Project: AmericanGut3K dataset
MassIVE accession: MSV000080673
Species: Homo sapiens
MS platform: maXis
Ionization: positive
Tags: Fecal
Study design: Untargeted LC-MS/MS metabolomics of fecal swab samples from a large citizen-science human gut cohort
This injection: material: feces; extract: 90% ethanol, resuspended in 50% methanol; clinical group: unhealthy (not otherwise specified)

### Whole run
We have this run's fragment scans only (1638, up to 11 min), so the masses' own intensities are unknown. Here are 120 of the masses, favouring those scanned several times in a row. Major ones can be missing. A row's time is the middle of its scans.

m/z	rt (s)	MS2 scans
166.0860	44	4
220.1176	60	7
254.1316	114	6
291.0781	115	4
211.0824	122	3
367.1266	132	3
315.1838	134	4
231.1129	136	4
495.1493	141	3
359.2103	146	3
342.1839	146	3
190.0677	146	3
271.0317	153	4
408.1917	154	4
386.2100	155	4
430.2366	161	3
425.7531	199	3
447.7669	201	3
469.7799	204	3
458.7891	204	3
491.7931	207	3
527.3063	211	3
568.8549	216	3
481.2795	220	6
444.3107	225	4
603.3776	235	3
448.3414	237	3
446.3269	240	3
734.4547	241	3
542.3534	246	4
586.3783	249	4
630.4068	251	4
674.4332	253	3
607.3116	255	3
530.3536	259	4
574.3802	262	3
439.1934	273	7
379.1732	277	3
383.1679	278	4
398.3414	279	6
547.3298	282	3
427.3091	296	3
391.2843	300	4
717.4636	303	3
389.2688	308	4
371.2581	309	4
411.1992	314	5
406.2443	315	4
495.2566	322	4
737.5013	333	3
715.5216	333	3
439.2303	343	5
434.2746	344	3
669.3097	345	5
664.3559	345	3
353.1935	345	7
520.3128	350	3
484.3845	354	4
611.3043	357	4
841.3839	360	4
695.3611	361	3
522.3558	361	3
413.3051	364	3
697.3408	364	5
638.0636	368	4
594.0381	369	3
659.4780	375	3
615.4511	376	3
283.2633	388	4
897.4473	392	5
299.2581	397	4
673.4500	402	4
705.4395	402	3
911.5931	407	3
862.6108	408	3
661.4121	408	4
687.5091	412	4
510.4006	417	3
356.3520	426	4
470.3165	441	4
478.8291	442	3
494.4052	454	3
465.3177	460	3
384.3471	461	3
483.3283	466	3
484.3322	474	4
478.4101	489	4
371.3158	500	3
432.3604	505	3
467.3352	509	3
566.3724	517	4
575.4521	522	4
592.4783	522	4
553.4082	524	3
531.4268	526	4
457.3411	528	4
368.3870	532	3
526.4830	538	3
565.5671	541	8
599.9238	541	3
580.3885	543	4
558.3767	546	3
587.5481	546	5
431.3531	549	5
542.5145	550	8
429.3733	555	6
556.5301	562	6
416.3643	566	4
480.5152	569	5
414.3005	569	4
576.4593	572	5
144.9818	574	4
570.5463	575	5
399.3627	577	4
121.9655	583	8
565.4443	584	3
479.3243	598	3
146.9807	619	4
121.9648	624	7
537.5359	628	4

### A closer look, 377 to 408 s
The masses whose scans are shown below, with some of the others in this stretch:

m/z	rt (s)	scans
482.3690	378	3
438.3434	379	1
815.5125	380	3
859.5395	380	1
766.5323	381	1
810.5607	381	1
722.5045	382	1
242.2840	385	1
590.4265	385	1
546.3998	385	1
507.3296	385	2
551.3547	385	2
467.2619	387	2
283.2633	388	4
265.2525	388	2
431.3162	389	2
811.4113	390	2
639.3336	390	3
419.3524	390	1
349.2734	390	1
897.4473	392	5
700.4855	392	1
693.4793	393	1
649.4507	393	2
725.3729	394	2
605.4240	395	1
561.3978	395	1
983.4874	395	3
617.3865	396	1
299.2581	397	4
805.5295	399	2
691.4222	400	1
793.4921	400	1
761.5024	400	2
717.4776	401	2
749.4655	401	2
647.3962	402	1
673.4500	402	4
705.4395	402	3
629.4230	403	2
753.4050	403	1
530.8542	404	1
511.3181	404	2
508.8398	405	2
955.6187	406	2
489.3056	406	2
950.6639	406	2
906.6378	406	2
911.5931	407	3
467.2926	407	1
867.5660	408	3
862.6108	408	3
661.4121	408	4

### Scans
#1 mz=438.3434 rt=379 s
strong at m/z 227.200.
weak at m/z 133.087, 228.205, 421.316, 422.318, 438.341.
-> [M+NH4]+ of C22H44O7; probably CCCCCCCCCCCC(=O)OCCOCCOCCOCCOCCO or a near isomer.
Peak formulas, by exact mass:
- 227.200 C14H27O2+
- 421.316 C22H45O7+ (NH3 lost)
- 438.341 C22H48NO7+ (precursor)

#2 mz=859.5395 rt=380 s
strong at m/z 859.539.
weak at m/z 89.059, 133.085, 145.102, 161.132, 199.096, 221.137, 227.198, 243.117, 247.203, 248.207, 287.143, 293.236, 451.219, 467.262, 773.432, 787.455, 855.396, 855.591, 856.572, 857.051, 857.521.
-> Tentative composition C43H80NaO15+. A better scan would help confirm this.

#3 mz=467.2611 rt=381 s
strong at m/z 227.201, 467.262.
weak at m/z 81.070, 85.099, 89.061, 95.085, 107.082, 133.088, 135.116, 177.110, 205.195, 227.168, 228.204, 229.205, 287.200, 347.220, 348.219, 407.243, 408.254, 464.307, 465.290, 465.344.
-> Tentative composition C23H40NaO8+. A better scan would help confirm this.
Peak formulas, by exact mass:
- 205.195 C15H25+
- 227.201 C14H27O2+
- 407.243 C23H35O6+
- 467.262 C23H40NaO8+ (precursor)

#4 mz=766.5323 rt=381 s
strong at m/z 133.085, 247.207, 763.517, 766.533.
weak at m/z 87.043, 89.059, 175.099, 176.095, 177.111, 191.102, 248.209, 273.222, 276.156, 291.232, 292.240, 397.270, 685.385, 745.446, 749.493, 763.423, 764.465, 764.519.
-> Tentative composition C39H76NO13+.

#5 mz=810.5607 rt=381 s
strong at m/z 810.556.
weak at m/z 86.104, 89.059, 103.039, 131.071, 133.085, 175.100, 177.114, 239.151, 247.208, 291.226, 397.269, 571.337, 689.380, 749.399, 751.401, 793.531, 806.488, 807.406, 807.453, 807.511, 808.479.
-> Tentative composition C41H80NO14+. A better scan would help confirm this.

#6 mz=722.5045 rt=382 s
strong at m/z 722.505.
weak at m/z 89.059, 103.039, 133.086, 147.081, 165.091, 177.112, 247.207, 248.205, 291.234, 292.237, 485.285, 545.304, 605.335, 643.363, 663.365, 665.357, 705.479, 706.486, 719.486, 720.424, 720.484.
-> The ion is C37H72NO12+.

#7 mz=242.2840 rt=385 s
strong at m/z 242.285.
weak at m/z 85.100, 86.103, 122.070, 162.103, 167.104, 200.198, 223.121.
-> The ion is C16H36N+.

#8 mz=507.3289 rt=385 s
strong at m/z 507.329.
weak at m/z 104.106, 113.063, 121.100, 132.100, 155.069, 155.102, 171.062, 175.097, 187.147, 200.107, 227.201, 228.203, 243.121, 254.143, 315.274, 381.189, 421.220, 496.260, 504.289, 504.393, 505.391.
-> The ion is C27H48NaO7+. A better scan would help confirm this.

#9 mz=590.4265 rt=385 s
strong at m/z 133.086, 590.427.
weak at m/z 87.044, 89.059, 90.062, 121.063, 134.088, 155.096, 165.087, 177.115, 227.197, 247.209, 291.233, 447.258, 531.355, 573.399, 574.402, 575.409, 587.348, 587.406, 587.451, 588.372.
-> The ion is C31H60NO9+. A better scan would help confirm this.
Peak formulas, by exact mass:
- 87.044 C4H7O2+
- 291.233 C19H31O2+
- 447.258 C22H39O9+
- 531.355 C28H51O9+ (C3H9N lost)
- 573.399 C31H57O9+ (NH3 lost)
- 590.427 C31H60NO9+ (precursor)

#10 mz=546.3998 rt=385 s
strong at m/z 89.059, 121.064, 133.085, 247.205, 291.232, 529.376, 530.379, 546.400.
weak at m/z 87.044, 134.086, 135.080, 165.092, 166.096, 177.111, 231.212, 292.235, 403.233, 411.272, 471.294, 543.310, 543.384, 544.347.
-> Likely formula C29H52O8 ([M+NH4]+, ion C29H56NO8+).
Candidates for C29H52O8 [M+NH4]+, with the chance of each:
- CCCCCCC(C)(C)c1ccc(OCCOCCOCCOCCOCCOCCOCCO)cc1 0.21
- CCCCCCCCCc1ccc(OCCOCCOCCOCCOCCOCCOCCO)cc1 0.12
- other 0.67
Peak formulas, by exact mass:
- 87.044 C4H7O2+
- 121.064 C8H9O+
- 135.080 C9H11O+
- 165.092 C10H13O2+
- 247.205 C17H27O+
- 291.232 C19H31O2+
- 403.233 C20H35O8+
- 529.376 C29H53O8+ (NH3 lost)
- 546.400 C29H56NO8+ (precursor)

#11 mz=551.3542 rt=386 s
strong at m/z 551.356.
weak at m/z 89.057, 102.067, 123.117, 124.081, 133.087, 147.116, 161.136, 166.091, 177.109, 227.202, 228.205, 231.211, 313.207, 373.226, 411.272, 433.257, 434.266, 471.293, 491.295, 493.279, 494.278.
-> Comes out with scan 10, and together they fit one molecule, C29H52O8, as [M+NH4]+ there and [M+Na]+ here. The ion is then C29H52NaO8+.

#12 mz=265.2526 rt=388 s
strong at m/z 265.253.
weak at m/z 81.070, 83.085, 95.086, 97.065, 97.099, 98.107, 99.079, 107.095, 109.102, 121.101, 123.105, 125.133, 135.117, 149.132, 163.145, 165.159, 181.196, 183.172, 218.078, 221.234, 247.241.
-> Likely formula C18H34O2 ([M+H-H2O]+, ion C18H33O+).

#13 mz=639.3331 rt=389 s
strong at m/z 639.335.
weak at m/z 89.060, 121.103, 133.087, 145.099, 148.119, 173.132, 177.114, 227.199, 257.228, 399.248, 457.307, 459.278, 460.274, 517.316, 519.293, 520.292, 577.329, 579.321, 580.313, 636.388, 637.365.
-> Tentative composition C31H52NaO12+. A better scan would help confirm this.

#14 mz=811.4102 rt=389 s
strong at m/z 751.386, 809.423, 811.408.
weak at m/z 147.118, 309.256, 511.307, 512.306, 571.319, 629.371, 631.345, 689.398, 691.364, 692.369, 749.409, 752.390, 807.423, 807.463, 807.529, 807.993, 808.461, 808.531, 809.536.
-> Tentative composition C41H63O16+. A better scan would help confirm this.

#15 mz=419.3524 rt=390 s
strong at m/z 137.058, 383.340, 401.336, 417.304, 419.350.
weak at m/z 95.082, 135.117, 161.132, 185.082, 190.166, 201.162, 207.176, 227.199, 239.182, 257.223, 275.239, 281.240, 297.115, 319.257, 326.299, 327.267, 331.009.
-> Tentative composition C27H47O3+.

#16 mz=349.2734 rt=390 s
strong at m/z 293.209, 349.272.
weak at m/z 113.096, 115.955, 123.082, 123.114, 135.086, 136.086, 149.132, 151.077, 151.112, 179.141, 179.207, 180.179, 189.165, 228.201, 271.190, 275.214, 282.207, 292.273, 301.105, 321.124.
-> Tentative composition C22H37O3+.

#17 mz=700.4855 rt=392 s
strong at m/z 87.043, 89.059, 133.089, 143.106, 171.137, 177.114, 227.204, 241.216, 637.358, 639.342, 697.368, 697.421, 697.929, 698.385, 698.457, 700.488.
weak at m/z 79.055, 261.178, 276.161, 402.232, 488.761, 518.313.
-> The ion is C34H70NO13+. A better scan would help confirm this.

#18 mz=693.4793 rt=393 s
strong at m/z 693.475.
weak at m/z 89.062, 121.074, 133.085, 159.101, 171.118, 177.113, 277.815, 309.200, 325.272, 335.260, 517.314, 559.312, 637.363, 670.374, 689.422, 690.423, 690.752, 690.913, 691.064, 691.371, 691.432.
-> Tentative composition C36H69O12+. A better scan would help confirm this.

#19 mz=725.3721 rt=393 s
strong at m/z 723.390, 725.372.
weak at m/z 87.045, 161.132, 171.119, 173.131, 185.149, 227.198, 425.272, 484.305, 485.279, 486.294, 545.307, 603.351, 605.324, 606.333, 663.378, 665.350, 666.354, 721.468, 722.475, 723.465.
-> Tentative composition C35H58NaO14+. A better scan would help confirm this.

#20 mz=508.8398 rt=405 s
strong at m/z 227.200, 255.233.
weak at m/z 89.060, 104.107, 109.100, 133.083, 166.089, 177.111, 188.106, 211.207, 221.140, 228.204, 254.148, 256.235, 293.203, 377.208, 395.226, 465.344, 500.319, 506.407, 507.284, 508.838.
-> Low-mass fragments fit 104.107 C5H14NO+, 89.060 C4H9O2+.

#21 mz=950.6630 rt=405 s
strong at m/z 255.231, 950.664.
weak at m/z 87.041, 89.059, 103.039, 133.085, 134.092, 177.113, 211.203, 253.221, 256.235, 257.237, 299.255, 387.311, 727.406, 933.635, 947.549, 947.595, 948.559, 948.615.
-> [M+NH4]+ of C46H92O18; probably CCCCCCCCCCCCCC(=O)OCCOCCOCCOCCOCCOCCOCCOCCOCCOCCOCCOCCOCCOCCOCCOCCO or a near isomer. Class: Fatty Acyls.
Peak formulas, by exact mass:
- 89.059 C4H9O2+
- 255.231 C16H31O2+
- 950.664 C46H96NO18+ (precursor)

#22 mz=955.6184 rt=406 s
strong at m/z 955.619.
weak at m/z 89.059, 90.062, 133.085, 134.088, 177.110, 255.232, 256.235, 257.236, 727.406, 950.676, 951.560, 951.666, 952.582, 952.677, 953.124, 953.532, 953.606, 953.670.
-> Appears at about the same time as scan 21, and the two masses fit one molecule, C46H92O18, as [M+NH4]+ there and [M+Na]+ here. So this ion is probably C46H92NaO18+.

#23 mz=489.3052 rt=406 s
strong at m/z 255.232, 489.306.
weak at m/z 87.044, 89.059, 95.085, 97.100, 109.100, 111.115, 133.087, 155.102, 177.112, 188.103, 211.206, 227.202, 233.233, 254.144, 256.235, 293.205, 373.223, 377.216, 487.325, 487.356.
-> Tentative composition C25H45O9+. The call may need more than this one scan.
Peak formulas, by exact mass:
- 89.059 C4H9O2+
- 211.206 C14H27O+
- 255.232 C16H31O2+
- 489.306 C25H45O9+ (precursor)

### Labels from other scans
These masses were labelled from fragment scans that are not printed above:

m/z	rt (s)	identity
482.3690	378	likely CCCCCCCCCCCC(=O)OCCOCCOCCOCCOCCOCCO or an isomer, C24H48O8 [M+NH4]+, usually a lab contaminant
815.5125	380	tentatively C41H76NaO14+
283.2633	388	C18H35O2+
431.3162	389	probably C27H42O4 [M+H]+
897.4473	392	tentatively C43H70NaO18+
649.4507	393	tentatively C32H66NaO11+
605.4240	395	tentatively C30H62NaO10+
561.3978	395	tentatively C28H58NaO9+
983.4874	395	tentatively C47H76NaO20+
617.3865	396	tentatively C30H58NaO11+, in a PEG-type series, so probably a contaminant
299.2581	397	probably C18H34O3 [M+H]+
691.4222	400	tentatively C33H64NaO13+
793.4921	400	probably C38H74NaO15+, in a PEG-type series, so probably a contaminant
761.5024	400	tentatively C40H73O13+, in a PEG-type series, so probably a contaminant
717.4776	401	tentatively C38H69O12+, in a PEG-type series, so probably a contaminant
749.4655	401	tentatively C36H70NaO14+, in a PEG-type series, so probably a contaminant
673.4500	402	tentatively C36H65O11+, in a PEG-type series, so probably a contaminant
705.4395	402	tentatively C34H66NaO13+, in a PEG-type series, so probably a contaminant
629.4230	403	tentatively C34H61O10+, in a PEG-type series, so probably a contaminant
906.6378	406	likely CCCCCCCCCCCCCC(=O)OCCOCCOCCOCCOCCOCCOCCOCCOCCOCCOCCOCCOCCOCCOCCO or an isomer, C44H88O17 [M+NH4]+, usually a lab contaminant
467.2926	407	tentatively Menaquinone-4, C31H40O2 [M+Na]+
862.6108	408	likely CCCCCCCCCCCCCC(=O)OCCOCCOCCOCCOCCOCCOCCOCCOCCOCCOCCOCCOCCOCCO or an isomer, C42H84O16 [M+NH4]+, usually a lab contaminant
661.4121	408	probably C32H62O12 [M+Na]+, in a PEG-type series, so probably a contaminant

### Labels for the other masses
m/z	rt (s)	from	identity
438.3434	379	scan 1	likely CCCCCCCCCCCC(=O)OCCOCCOCCOCCOCCO or an isomer, C22H44O7 [M+NH4]+, usually a lab contaminant
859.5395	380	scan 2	tentatively C43H80NaO15+
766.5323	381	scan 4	tentatively C39H76NO13+
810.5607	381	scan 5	tentatively C41H80NO14+
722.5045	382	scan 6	probably C37H72NO12+
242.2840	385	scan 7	probably C16H36N+
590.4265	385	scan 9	probably C31H60NO9+
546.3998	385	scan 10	probably C29H52O8 [M+NH4]+
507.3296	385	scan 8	probably C27H48NaO7+
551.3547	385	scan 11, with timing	probably [M+Na]+ of the molecule that gives 546.3998 (C29H52O8)
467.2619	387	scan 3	tentatively C23H40NaO8+
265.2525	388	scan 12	probably C18H34O2 [M+H-H2O]+
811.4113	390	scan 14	tentatively C41H63O16+
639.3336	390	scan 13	tentatively C31H52NaO12+
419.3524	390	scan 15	tentatively C27H47O3+
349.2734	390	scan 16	tentatively C22H37O3+
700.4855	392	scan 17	probably C34H70NO13+
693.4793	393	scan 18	tentatively C36H69O12+
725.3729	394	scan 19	tentatively C35H58NaO14+
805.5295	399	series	probably an ethoxylated polymer, one of a series 44.026 Da apart in neutral mass
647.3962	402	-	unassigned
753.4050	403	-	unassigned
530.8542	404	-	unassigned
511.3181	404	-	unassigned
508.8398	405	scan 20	unassigned
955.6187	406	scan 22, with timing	probably [M+Na]+ of the molecule that gives 950.6639 (C46H92O18), usually a lab contaminant
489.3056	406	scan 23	tentatively C25H45O9+
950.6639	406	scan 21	likely CCCCCCCCCCCCCC(=O)OCCOCCOCCOCCOCCOCCOCCOCCOCCOCCOCCOCCOCCOCCOCCOCCO or an isomer, C46H92O18 [M+NH4]+, usually a lab contaminant
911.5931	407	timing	probably [M+Na]+ of the molecule that gives 906.6378 (C44H88O17), usually a lab contaminant
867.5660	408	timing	probably [M+Na]+ of the molecule that gives 862.6108 (C42H84O16), usually a lab contaminant

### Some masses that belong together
- At 385 s, 2 masses probably come from one molecule, C29H52O8: 546.3998 [M+NH4]+ and 551.3547 [M+Na]+.
- At 406 s, 2 masses probably come from one molecule, likely CCCCCCCCCCCCCC(=O)OCCOCCOCCOCCOCCOCCOCCOCCOCCOCCOCCOCCOCCOCCOCCOCCO or an isomer (C46H92O18), usually a lab contaminant: 950.6639 [M+NH4]+ and 955.6187 [M+Na]+.
- At 406 s, 2 masses probably come from one molecule, likely CCCCCCCCCCCCCC(=O)OCCOCCOCCOCCOCCOCCOCCOCCOCCOCCOCCOCCOCCOCCOCCO or an isomer (C44H88O17), usually a lab contaminant: 906.6378 [M+NH4]+ and 911.5931 [M+Na]+.
- At 408 s, 2 masses probably come from one molecule, likely CCCCCCCCCCCCCC(=O)OCCOCCOCCOCCOCCOCCOCCOCCOCCOCCOCCOCCOCCOCCO or an isomer (C42H84O16), usually a lab contaminant: 862.6108 [M+NH4]+ and 867.5660 [M+Na]+.